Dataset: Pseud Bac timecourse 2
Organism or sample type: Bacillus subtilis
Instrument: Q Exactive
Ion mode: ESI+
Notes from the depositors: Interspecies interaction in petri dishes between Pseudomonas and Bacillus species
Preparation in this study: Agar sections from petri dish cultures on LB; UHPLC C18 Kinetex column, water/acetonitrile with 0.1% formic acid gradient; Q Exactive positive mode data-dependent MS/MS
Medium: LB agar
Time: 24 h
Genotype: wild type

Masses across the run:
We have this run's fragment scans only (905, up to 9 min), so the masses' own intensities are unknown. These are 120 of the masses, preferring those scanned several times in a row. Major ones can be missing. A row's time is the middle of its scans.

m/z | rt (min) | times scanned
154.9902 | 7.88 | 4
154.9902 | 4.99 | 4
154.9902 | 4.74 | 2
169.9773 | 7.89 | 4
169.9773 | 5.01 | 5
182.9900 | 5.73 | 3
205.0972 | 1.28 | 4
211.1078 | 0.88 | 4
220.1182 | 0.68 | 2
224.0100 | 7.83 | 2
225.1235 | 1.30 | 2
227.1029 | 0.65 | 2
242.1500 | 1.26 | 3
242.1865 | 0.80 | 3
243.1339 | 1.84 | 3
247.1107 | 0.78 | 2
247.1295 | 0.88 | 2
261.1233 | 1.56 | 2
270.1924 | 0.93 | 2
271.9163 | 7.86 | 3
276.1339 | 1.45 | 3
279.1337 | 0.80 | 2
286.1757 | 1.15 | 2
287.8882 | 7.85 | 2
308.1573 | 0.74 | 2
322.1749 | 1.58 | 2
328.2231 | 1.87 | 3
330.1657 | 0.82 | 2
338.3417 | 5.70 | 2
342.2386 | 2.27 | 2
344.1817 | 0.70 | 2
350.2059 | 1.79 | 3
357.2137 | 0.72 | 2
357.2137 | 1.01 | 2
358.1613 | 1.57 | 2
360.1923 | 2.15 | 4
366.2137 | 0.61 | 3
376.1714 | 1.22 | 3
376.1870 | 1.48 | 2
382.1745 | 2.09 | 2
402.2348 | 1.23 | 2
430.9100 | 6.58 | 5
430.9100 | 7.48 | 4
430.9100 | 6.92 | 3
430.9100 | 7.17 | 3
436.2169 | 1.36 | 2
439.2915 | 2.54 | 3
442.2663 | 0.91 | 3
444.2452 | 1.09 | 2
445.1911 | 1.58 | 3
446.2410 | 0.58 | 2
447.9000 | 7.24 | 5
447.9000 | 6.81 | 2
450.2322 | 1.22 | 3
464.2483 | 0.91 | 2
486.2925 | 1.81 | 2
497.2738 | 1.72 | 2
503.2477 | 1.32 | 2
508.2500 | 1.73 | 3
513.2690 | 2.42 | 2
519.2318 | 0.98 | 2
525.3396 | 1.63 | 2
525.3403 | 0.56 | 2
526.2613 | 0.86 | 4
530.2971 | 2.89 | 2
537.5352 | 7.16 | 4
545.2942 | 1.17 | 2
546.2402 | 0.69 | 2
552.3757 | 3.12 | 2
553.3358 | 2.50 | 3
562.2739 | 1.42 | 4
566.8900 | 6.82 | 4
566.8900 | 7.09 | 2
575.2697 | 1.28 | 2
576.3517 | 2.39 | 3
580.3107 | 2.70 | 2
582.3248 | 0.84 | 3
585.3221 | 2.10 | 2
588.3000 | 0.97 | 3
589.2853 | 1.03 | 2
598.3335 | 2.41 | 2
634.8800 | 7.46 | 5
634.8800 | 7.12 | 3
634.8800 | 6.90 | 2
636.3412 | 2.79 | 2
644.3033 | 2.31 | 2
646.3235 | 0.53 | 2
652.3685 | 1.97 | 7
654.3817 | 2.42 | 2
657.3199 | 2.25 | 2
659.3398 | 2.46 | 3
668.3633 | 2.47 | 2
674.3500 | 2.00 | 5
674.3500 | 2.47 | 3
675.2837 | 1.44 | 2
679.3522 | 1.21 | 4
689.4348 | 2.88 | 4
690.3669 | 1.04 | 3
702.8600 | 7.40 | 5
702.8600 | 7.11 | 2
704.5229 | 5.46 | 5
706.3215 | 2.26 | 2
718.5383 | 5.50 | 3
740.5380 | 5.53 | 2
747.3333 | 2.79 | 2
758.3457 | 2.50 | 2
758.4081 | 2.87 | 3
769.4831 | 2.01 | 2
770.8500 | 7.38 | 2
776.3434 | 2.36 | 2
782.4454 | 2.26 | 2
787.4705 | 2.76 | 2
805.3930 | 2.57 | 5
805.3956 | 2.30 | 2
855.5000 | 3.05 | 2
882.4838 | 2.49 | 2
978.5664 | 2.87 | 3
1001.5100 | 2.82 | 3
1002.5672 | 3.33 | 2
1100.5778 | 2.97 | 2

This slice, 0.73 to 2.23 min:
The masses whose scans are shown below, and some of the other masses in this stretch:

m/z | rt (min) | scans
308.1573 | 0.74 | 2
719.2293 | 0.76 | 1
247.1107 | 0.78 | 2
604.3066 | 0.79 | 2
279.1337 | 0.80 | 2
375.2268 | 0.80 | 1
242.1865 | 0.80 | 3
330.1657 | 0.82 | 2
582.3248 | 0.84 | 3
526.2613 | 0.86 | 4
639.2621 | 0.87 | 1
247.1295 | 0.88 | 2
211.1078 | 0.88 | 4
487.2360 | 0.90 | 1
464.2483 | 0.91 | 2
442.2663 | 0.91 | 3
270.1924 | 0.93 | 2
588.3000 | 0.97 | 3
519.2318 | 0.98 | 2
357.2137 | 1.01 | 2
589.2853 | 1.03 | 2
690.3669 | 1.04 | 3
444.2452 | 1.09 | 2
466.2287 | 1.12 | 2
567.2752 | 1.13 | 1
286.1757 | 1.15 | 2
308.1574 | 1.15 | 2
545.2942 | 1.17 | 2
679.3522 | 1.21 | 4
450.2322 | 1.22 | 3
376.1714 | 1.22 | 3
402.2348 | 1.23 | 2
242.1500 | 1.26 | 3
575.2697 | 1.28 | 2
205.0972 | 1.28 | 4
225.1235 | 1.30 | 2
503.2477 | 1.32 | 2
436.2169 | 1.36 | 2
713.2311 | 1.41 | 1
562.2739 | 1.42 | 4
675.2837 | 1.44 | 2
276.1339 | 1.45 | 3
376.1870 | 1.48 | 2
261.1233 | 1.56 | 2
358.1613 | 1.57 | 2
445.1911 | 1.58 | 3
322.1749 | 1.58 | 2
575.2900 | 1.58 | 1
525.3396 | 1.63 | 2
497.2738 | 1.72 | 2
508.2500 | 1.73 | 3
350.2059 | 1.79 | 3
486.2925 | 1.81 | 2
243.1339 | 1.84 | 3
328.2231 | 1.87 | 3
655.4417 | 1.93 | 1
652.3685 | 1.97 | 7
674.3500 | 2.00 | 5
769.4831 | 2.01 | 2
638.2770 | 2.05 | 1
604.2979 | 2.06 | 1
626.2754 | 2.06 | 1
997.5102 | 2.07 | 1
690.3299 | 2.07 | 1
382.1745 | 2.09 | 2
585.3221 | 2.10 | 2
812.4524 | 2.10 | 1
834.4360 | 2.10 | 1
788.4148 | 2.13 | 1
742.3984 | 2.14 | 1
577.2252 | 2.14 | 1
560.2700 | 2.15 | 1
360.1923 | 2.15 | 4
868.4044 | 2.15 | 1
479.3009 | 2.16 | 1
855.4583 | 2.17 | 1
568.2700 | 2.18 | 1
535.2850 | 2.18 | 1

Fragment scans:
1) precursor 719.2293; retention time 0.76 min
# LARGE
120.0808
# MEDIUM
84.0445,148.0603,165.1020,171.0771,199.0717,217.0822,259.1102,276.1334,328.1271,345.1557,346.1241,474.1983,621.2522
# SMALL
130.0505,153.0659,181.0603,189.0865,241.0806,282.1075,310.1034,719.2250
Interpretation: [M+H]+ of C27H39N6O15P; a weak lead is NC(=O)CCC(NC(=O)C(N)Cc1ccccc1)C(=O)NC(COP(=O)(O)O)C(=O)NC(CCC(=O)O)C(=O)NC(CCC(=O)O)C(=O)O or something close to it. Confidence 0.52. Likely class: Polypeptides.
Ranked candidates for C27H39N6O15P [M+H]+:
  NC(=O)CCC(NC(=O)C(N)Cc1ccccc1)C(=O)NC(COP(=O)(O)O)C(=O)NC(CCC(=O)O)C(=O)NC(CCC(=O)O)C(=O)O 0.26
  not listed 0.74
Peak formulas, by exact mass:
  84.0445: C4H6NO+
  120.0808: C8H10N+
  130.0505: C5H8NO3+
  148.0603: C5H10NO4+
  171.0771: C7H11N2O3+
  199.0717: C8H11N2O4+
  217.0822: C8H13N2O5+
  328.1271: C10H23N3O7P+
  345.1557: C17H21N4O4+
  346.1241: C13H20N3O8+
  621.2522: C27H37N6O11+ (loss of H3PO4)
  719.2250: C27H40N6O15P+ precursor

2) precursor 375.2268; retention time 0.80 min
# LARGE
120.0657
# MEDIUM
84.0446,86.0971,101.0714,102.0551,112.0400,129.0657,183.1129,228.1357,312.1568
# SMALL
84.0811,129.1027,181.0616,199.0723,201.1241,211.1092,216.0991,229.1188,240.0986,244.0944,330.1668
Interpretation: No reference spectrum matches. No formula scored well. Fragments with one fitting formula: 129.0657 C5H9N2O2+, 120.0657 C4H10NO3+, 102.0551 C4H8NO2+, 101.0714 C4H9N2O+, 84.0446 C4H6NO+.

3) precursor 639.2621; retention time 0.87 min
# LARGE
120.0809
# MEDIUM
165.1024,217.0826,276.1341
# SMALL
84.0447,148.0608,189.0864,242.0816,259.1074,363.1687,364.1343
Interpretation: [M+H]+ of C27H38N6O12; a weak lead is NC(=O)CCC(NC(=O)C(N)Cc1ccccc1)C(=O)NC(CO)C(=O)NC(CCC(=O)O)C(=O)NC(CCC(=O)O)C(=O)O or something close to it. Confidence 0.68. Likely class: Carboxylic acids and derivatives.
Peak formulas, by exact mass:
  120.0809: C8H10N+
  148.0608: C5H10NO4+
  165.1024: C9H13N2O+
  189.0864: C7H13N2O4+
  242.0816: C14H12NO3+
  259.1074: C14H15N2O3+
  276.1341: C14H18N3O3+
  364.1343: C13H22N3O9+

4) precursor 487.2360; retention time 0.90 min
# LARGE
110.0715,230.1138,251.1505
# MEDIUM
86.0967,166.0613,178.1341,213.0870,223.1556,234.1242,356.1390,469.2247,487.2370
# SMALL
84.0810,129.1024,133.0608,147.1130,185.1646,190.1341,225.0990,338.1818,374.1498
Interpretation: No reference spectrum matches. No formula scored well. Mass differences fit H2O to 469.2247. Fragments with one fitting formula: 110.0715 C5H8N3+, 86.0967 C5H12N+, 84.0810 C5H10N+.

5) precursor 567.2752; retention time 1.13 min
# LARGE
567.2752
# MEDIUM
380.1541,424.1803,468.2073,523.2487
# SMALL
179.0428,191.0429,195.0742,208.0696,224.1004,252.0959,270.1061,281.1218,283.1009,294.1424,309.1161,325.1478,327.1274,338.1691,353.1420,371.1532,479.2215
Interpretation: C23H40N6NaO9+; most likely C23H40N6O9 as [M+Na]+. No structure assigned. Confidence 0.83.
Ranked candidates for C23H40N6O9 [M+Na]+:
  CC(C)C(NC(=O)C1CCCN1C(=O)C(NC(=O)C(CCC(N)=O)NC(=O)C(N)C(C)O)C(C)O)C(=O)O (in silico) 0.18
  not listed 0.82
Peak formulas, by exact mass:
  179.0428: C6H8N2NaO3+
  191.0429: C7H8N2NaO3+
  195.0742: C7H12N2NaO3+
  208.0696: C7H11N3NaO3+
  224.1004: C8H15N3NaO3+
  252.0959: C9H15N3NaO4+
  270.1061: C9H17N3NaO5+
  281.1218: C10H18N4NaO4+
  283.1009: C9H16N4NaO5+
  294.1424: C12H21N3NaO4+
  327.1274: C11H20N4NaO6+
  338.1691: C14H25N3NaO5+
  353.1420: C10H21N6O8+
  380.1541: C14H23N5NaO6+
  424.1803: C16H27N5NaO7+
  468.2073: C18H31N5NaO8+ (loss of C5H9NO)
  479.2215: C19H32N6NaO7+ (loss of C4H8O2)
  523.2487: C21H36N6NaO8+ (loss of C2H4O)
  567.2752: C23H40N6NaO9+ precursor

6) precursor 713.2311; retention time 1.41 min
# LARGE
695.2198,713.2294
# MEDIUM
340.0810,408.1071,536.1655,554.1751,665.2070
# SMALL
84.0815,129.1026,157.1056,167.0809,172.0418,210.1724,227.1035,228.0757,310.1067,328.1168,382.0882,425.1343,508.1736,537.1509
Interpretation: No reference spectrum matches. No formula scored well. Mass differences fit H2O to 695.2198. Fragments with one fitting formula: 129.1026 C6H13N2O+.

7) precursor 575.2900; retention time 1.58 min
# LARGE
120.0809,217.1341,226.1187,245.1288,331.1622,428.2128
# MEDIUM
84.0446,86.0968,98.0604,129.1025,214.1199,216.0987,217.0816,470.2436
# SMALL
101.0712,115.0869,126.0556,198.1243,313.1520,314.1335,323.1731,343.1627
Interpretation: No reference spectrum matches. Ranked ion formulas (unconfirmed): C29H43N4O6S+, score 0.10. Fragments with one fitting formula: 129.1025 C6H13N2O+, 120.0809 C8H10N+, 115.0869 C5H11N2O+, 101.0712 C4H9N2O+, 98.0604 C5H8NO+, 86.0968 C5H12N+, 84.0446 C4H6NO+.

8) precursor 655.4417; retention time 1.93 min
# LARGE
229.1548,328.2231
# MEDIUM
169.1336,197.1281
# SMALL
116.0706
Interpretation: C32H59N6O8+; most likely C16H29N3O4 as [2M+H]+. No structure assigned. This ion alone may not settle the call. Confidence 0.74.
Peak formulas, by exact mass:
  116.0706: C5H10NO2+
  169.1336: C9H17N2O+
  197.1281: C10H17N2O2+
  229.1548: C11H21N2O3+
  328.2231: C16H30N3O4+

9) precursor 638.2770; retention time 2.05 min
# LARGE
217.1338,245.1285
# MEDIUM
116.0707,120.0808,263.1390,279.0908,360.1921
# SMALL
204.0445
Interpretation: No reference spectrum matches. Ranked ion formulas (unconfirmed): C26H44N3O15+, score 0.33. Fragments with one fitting formula: 120.0808 C8H10N+, 116.0707 C5H10NO2+.

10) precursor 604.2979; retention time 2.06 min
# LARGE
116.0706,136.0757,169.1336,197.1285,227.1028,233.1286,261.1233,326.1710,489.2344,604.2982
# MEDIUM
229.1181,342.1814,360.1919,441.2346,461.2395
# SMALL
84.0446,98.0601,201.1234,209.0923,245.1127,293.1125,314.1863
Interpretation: Likely beta-casochemotide-1, CC(C)C(NC(=O)C1CCCN1C(=O)C(N)Cc1ccc(O)cc1)C(=O)NC(CCC(=O)O)C(=O)N1CCCC1C(=O)O or a close isomer (C29H41N5O9, [M+H]+). Confidence 0.79. Likely class: Polypeptides.
Peak formulas, by exact mass:
  84.0446: C4H6NO+
  98.0601: C5H8NO+
  116.0706: C5H10NO2+
  136.0757: C8H10NO+
  169.1336: C9H17N2O+
  197.1285: C10H17N2O2+
  201.1234: C9H17N2O3+
  209.0923: C10H13N2O3+
  227.1028: C10H15N2O4+
  229.1181: C10H17N2O4+
  233.1286: C13H17N2O2+
  245.1127: C10H17N2O5+
  261.1233: C14H17N2O3+
  293.1125: C14H17N2O5+
  314.1863: C18H24N3O2+
  326.1710: C15H24N3O5+
  342.1814: C19H24N3O3+
  360.1919: C19H26N3O4+
  441.2346: C20H33N4O7+
  461.2395: C23H33N4O6+
  489.2344: C24H33N4O7+
  604.2982: C29H42N5O9+ precursor

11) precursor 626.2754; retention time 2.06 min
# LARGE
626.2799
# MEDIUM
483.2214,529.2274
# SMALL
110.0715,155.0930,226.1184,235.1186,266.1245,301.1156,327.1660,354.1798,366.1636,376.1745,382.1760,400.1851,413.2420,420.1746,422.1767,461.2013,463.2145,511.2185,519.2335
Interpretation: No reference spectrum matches. No formula scored well. Fragments with one fitting formula: 155.0930 C6H11N4O+, 110.0715 C5H8N3+.

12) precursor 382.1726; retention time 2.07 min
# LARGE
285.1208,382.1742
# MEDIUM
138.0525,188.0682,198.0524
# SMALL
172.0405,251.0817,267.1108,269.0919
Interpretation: Likely Pro-Phe-Pro, O=C(NC(Cc1ccccc1)C(=O)N1CCCC1C(=O)O)C1CCCN1 or a close isomer (C19H25N3O4, [M+Na]+). Confidence 0.71. Likely class: Polypeptides.
Peak formulas, by exact mass:
  138.0525: C5H9NNaO2+
  188.0682: C9H11NNaO2+
  198.0524: C10H9NNaO2+
  267.1108: C14H16N2NaO2+
  269.0919: C15H13N2O3+
  285.1208: C14H18N2NaO3+ (loss of C5H7NO)
  382.1742: C19H25N3NaO4+ precursor

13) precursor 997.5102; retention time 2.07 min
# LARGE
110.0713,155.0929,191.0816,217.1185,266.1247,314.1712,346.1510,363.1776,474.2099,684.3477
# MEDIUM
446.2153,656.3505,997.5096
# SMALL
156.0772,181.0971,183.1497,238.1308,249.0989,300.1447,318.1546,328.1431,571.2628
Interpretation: C46H69N12O13+; most likely C46H68N12O13 as [M+H]+. No structure assigned. Confidence 0.72.
Peak formulas, by exact mass:
  110.0713: C5H8N3+
  155.0929: C6H11N4O+
  156.0772: C6H10N3O2+
  181.0971: C9H13N2O2+
  183.1497: C10H19N2O+
  191.0816: C10H11N2O2+
  217.1185: C9H17N2O4+
  238.1308: C10H16N5O2+
  249.0989: C11H13N4O3+
  266.1247: C11H16N5O3+
  314.1712: C14H24N3O5+
  318.1546: C14H24NO7+
  346.1510: C16H20N5O4+
  446.2153: C20H28N7O5+
  997.5096: C46H69N12O13+ precursor

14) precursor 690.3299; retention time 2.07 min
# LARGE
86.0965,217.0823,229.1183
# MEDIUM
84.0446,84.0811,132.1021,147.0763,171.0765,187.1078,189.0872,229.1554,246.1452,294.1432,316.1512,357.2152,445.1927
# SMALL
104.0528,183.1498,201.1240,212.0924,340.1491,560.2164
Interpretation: Tentative composition C28H48N7O13+. Confidence 0.59.
Peak formulas, by exact mass:
  84.0446: C4H6NO+
  84.0811: C5H10N+
  86.0965: C5H12N+
  132.1021: C6H14NO2+
  147.0763: C5H11N2O3+
  171.0765: C7H11N2O3+
  183.1498: C10H19N2O+
  187.1078: C8H15N2O3+
  189.0872: C7H13N2O4+
  201.1240: C9H17N2O3+
  229.1183: C10H17N2O4+
  229.1554: C11H21N2O3+
  246.1452: C10H20N3O4+

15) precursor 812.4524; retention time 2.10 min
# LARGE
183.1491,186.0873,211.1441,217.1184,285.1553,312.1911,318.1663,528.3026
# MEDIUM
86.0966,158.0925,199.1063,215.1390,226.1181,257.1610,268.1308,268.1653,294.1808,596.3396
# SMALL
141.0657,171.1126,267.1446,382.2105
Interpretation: C36H62N9O12+; most likely C36H61N9O12 as [M+H]+. No structure assigned. Confidence 0.83. Likely class: Polypeptides.
Peak formulas, by exact mass:
  86.0966: C5H12N+
  158.0925: C6H12N3O2+
  171.1126: C8H15N2O2+
  183.1491: C10H19N2O+
  186.0873: C7H12N3O3+
  199.1063: C7H13N5O2+•
  211.1441: C11H19N2O2+
  215.1390: C10H19N2O3+
  217.1184: C9H17N2O4+
  226.1181: C10H16N3O3+
  257.1610: C11H21N4O3+
  268.1308: C13H14N7+
  268.1653: C13H22N3O3+
  294.1808: C15H24N3O3+
  312.1911: C15H26N3O4+

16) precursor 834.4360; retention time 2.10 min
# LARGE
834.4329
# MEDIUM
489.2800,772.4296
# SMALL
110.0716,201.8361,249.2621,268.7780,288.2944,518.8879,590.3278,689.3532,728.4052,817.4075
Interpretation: Comes out with scan 15, and together they fit one molecule, C36H61N9O12, as [M+H]+ there and [M+Na]+ here. The ion is then C36H61N9NaO12+.
Peak formulas, by exact mass:
  110.0716: C5H8N3+
  817.4075: C36H58N8NaO12+ (loss of NH3)
  834.4329: C36H61N9NaO12+ precursor

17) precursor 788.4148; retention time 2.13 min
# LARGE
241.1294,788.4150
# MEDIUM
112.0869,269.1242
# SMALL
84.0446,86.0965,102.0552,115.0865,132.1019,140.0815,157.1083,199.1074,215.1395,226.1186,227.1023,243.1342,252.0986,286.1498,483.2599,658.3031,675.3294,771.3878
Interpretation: C33H58N9O13+; most likely C33H57N9O13 as [M+H]+. No structure assigned. Confidence 0.85.
Ranked candidates for C33H57N9O13 [M+H]+:
  CC(C)CC(NC(=O)C(CCC(=O)O)NC(=O)C(CCC(=O)O)NC(=O)C(CC(C)C)NC(=O)C(CCC(=O)O)NC(=O)C(N)CCCN=C(N)N)C(=O)O 0.19
  not listed 0.81
Peak formulas, by exact mass:
  84.0446: C4H6NO+
  86.0965: C5H12N+
  102.0552: C4H8NO2+
  112.0869: C5H10N3+
  115.0865: C5H11N2O+
  132.1019: C6H14NO2+
  140.0815: C6H10N3O+
  157.1083: C6H13N4O+
  199.1074: C9H15N2O3+
  215.1395: C10H19N2O3+
  226.1186: C10H16N3O3+
  227.1023: C10H15N2O4+
  241.1294: C10H17N4O3+
  269.1242: C11H17N4O4+
  286.1498: C10H24NO8+
  483.2599: C25H39O9+
  658.3031: C27H44N7O12+
  675.3294: C27H47N8O12+
  771.3878: C33H55N8O13+ (loss of NH3)
  788.4150: C33H58N9O13+ precursor

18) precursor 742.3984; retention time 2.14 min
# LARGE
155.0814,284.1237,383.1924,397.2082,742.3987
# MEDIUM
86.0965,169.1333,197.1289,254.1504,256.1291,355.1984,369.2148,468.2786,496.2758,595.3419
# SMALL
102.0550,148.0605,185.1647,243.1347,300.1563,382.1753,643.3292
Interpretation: [M+H]+ of C33H55N7O12; a weak lead is CCC(C)C(NC(=O)C(CCC(=O)O)NC(=O)CNC(=O)C1CCCN1C(=O)C(N)C(C)C)C(=O)NC(C(=O)NC(CCC(=O)O)C(=O)O)C(C)C or something close to it. Confidence 0.55.
Peak formulas, by exact mass:
  86.0965: C5H12N+
  102.0550: C4H8NO2+
  148.0605: C5H10NO4+
  155.0814: C7H11N2O2+
  169.1333: C9H17N2O+
  185.1647: C10H21N2O+
  197.1289: C10H17N2O2+
  254.1504: C12H20N3O3+
  256.1291: C11H18N3O4+
  284.1237: C12H18N3O5+
  355.1984: C16H27N4O5+
  382.1753: C21H24N3O4+
  468.2786: C17H38N7O8+
  643.3292: C28H47N6O11+ (loss of C5H9NO)
  742.3987: C33H56N7O12+ precursor

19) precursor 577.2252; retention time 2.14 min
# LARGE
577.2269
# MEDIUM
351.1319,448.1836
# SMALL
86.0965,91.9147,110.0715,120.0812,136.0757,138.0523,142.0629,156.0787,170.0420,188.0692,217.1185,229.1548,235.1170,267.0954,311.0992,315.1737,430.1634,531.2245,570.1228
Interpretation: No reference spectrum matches. No formula scored well. Mass differences fit C5H7NO3 to 448.1836. Fragments with one fitting formula: 136.0757 C8H10NO+, 120.0812 C8H10N+, 110.0715 C5H8N3+, 86.0965 C5H12N+.

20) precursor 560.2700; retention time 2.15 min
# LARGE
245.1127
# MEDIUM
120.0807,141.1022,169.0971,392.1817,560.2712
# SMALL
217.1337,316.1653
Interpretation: Likely CC(N)C(=O)N1CCCC1C(=O)NC(Cc1ccccc1)C(=O)N1CCCC1C(=O)NC(CCC(=O)O)C(=O)O or a close isomer (C27H37N5O8, [M+H]+). Confidence 0.77. Likely class: Polypeptides.
Peak formulas, by exact mass:
  120.0807: C8H10N+
  141.1022: C7H13N2O+
  169.0971: C8H13N2O2+
  217.1337: C13H17N2O+
  245.1127: C10H17N2O5+
  316.1653: C17H22N3O3+
  392.1817: C19H26N3O6+
  560.2712: C27H38N5O8+ precursor

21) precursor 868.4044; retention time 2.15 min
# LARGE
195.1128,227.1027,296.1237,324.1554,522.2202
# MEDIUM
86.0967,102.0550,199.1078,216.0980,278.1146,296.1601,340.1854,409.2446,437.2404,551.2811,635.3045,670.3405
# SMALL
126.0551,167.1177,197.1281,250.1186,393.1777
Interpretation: C37H58N9O15+; most likely C37H57N9O15 as [M+H]+. No structure assigned. Confidence 0.81.
Peak formulas, by exact mass:
  86.0967: C5H12N+
  102.0550: C4H8NO2+
  126.0551: C6H8NO2+
  167.1177: C9H15N2O+
  195.1128: C10H15N2O2+
  197.1281: C10H17N2O2+
  199.1078: C9H15N2O3+
  216.0980: C8H14N3O4+
  227.1027: C10H15N2O4+
  250.1186: C12H16N3O3+
  278.1146: C14H12N7+
  296.1237: C13H18N3O5+
  296.1601: C14H22N3O4+
  324.1554: C15H22N3O5+
  340.1854: C14H24N6O4+•
  522.2202: C23H32N5O9+

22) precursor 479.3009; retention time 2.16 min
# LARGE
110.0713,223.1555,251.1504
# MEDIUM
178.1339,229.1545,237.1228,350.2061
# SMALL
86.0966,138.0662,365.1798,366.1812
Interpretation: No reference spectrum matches. No formula scored well. Fragments with one fitting formula: 138.0662 C6H8N3O+, 110.0713 C5H8N3+, 86.0966 C5H12N+.

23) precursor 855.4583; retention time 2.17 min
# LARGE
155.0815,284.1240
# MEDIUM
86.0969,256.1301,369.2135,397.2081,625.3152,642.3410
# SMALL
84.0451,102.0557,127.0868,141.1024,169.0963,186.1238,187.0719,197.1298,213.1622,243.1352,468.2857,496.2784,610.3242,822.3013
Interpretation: C37H63N10O13+; most likely C37H62N10O13 as [M+H]+. No structure assigned. Confidence 0.80.
Peak formulas, by exact mass:
  86.0969: C5H12N+
  127.0868: C6H11N2O+
  155.0815: C7H11N2O2+
  186.1238: C8H16N3O2+
  243.1352: C12H15N6+
  284.1240: C12H18N3O5+
  625.3152: C23H45N8O12+
  642.3410: C23H48N9O12+

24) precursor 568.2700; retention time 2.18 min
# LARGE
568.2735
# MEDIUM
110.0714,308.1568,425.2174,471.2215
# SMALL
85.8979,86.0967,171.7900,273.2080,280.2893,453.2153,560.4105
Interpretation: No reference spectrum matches. No formula scored well. Fragments with one fitting formula: 110.0714 C5H8N3+, 86.0967 C5H12N+.

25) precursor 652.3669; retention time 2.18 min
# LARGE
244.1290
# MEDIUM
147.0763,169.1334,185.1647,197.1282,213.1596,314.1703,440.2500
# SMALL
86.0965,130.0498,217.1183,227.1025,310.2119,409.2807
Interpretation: C30H50N7O9+; most likely C30H49N7O9 as [M+H]+. No structure assigned. Confidence 0.90.
Peak formulas, by exact mass:
  86.0965: C5H12N+
  130.0498: C5H8NO3+
  147.0763: C5H11N2O3+
  169.1334: C9H17N2O+
  185.1647: C10H21N2O+
  197.1282: C10H17N2O2+
  213.1596: C11H21N2O2+
  217.1183: C9H17N2O4+
  227.1025: C10H15N2O4+
  244.1290: C10H18N3O4+
  310.2119: C16H28N3O3+
  314.1703: C14H24N3O5+
  440.2500: C20H34N5O6+

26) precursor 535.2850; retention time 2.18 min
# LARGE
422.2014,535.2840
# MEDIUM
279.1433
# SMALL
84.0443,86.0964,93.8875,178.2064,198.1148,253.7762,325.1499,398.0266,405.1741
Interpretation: C23H40N6NaO7+; most likely C23H40N6O7 as [M+Na]+. No structure assigned. A better scan would help confirm this. Confidence 0.78.
Peak formulas, by exact mass:
  84.0443: C4H6NO+
  86.0964: C5H12N+
  405.1741: C17H26N4NaO6+
  422.2014: C17H29N5NaO6+
  535.2840: C23H40N6NaO7+ precursor

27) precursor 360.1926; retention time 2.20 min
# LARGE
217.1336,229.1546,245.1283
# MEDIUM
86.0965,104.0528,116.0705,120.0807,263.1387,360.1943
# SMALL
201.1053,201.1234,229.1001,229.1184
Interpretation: Appears at about the same time as scan 12, and together they fit one molecule, C19H25N3O4, as [M+Na]+ there and [M+H]+ here. Likely Pro-Phe-Pro, O=C(NC(Cc1ccccc1)C(=O)N1CCCC1C(=O)O)C1CCCN1 or a close isomer (C19H25N3O4, [M+H]+). Confidence 0.75. Likely class: Polypeptides.
Peak formulas, by exact mass:
  86.0965: C5H12N+
  116.0705: C5H10NO2+
  120.0807: C8H10N+
  201.1234: C9H17N2O3+
  217.1336: C13H17N2O+
  229.1546: C11H21N2O3+
  245.1283: C14H17N2O2+
  263.1387: C14H19N2O3+ (loss of C5H7NO)
  360.1943: C19H26N3O4+ precursor

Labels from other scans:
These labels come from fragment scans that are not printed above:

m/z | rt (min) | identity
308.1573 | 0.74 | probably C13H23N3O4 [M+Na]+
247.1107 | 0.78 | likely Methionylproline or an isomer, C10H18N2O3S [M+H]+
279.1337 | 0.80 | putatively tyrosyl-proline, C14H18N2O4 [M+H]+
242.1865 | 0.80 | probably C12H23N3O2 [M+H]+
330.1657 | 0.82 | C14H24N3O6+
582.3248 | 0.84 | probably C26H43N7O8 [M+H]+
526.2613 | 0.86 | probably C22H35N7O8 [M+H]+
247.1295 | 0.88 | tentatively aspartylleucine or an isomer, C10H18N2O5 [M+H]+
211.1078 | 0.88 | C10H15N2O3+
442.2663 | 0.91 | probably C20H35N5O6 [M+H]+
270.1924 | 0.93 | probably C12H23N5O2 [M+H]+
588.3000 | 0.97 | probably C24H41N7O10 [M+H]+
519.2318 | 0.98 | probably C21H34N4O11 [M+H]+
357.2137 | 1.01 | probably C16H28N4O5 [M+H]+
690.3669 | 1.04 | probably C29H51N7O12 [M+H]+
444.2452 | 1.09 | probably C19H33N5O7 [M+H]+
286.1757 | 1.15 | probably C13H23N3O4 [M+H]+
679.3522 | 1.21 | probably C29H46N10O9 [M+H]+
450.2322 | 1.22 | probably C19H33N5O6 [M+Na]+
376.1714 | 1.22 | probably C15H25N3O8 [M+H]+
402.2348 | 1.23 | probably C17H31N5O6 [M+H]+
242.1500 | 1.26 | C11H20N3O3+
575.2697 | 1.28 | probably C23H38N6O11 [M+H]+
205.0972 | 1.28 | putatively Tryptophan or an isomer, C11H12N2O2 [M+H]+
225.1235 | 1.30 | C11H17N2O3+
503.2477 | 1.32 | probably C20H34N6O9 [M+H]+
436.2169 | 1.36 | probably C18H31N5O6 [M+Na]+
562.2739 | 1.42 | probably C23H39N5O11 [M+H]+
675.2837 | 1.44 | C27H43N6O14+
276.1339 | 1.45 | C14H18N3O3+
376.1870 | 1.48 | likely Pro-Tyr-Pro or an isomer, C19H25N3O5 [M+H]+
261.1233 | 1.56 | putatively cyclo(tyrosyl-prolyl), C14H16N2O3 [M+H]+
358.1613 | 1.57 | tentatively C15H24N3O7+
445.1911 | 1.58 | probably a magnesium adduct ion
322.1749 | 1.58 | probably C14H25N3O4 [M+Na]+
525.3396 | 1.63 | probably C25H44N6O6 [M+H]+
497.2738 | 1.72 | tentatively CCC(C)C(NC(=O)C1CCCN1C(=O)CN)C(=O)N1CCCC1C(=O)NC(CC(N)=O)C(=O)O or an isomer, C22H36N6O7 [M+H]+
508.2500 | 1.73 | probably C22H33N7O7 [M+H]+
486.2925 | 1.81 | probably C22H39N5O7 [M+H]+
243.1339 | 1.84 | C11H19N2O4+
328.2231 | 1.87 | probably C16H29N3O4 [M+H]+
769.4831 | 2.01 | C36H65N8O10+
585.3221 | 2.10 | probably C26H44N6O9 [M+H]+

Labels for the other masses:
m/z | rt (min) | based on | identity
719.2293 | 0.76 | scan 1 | tentatively NC(=O)CCC(NC(=O)C(N)Cc1ccccc1)C(=O)NC(COP(=O)(O)O)C(=O)NC(CCC(=O)O)C(=O)NC(CCC(=O)O)C(=O)O or an isomer, C27H39N6O15P [M+H]+
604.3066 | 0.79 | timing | probably [M+Na]+ of the molecule that gives 582.3248 (C26H43N7O8)
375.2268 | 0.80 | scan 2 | unknown
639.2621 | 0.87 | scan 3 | tentatively NC(=O)CCC(NC(=O)C(N)Cc1ccccc1)C(=O)NC(CO)C(=O)NC(CCC(=O)O)C(=O)NC(CCC(=O)O)C(=O)O or an isomer, C27H38N6O12 [M+H]+
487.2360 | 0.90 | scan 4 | unknown
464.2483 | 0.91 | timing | probably [M+Na]+ of the molecule that gives 442.2663 (C20H35N5O6)
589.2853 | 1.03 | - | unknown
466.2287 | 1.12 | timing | probably [M+Na]+ of the molecule that gives 444.2452 (C19H33N5O7)
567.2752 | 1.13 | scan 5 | probably C23H40N6O9 [M+Na]+
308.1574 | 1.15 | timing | probably [M+Na]+ of the molecule that gives 286.1757 (C13H23N3O4)
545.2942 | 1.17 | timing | probably [M+H]+ of the molecule that gives 567.2752 (C23H40N6O9)
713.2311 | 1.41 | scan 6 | unknown
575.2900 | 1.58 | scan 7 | unknown
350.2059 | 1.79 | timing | probably [M+Na]+ of the molecule that gives 328.2231 (C16H29N3O4)
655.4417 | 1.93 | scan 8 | probably C16H29N3O4 [2M+H]+
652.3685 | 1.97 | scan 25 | probably C30H49N7O9 [M+H]+
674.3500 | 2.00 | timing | probably [M+Na]+ of the molecule that gives 652.3685 (C30H49N7O9)
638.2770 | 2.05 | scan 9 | unknown
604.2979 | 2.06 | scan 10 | likely beta-casochemotide-1 or an isomer, C29H41N5O9 [M+H]+
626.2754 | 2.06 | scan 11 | unknown
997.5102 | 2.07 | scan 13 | probably C46H68N12O13 [M+H]+
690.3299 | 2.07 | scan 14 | tentatively C28H48N7O13+
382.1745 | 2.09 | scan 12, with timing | probably [M+Na]+ of the molecule that gives 360.1923 (likely Pro-Phe-Pro or an isomer)
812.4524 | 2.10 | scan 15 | probably C36H61N9O12 [M+H]+
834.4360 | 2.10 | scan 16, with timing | probably [M+Na]+ of the molecule that gives 812.4524 (C36H61N9O12)
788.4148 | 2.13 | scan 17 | probably C33H57N9O13 [M+H]+
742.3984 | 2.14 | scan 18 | tentatively CCC(C)C(NC(=O)C(CCC(=O)O)NC(=O)CNC(=O)C1CCCN1C(=O)C(N)C(C)C)C(=O)NC(C(=O)NC(CCC(=O)O)C(=O)O)C(C)C or an isomer, C33H55N7O12 [M+H]+
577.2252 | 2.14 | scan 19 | unknown
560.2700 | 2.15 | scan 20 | likely CC(N)C(=O)N1CCCC1C(=O)NC(Cc1ccccc1)C(=O)N1CCCC1C(=O)NC(CCC(=O)O)C(=O)O or an isomer, C27H37N5O8 [M+H]+
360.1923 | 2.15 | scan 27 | likely Pro-Phe-Pro or an isomer, C19H25N3O4 [M+H]+
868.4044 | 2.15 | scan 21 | probably C37H57N9O15 [M+H]+
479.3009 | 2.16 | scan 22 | unknown
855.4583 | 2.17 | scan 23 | probably C37H62N10O13 [M+H]+
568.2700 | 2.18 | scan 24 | unknown
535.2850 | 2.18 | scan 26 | probably C23H40N6O7 [M+Na]+

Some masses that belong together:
- At 0.84 min, 2 masses probably come from one molecule, C26H43N7O8: 582.3248 [M+H]+ and 604.3066 [M+Na]+.
- At 0.91 min, 2 masses probably come from one molecule, C20H35N5O6: 442.2663 [M+H]+ and 464.2483 [M+Na]+.
- At 1.09 min, 2 masses probably come from one molecule, C19H33N5O7: 444.2452 [M+H]+ and 466.2287 [M+Na]+.
- At 1.13 min, 2 masses probably come from one molecule, C23H40N6O9: 567.2752 [M+Na]+ and 545.2942 [M+H]+.
- At 1.15 min, 2 masses probably come from one molecule, C13H23N3O4: 286.1757 [M+H]+ and 308.1574 [M+Na]+.
- At 1.87 min, 2 masses probably come from one molecule, C16H29N3O4: 328.2231 [M+H]+ and 350.2059 [M+Na]+.
- At 1.97 min, 2 masses probably come from one molecule, C30H49N7O9: 652.3685 [M+H]+ and 674.3500 [M+Na]+.
- At 2.10 min, 2 masses probably come from one molecule, C36H61N9O12: 812.4524 [M+H]+ and 834.4360 [M+Na]+.
- At 2.15 min, 2 masses probably come from one molecule, likely Pro-Phe-Pro or an isomer (C19H25N3O4): 360.1923 [M+H]+ and 382.1745 [M+Na]+.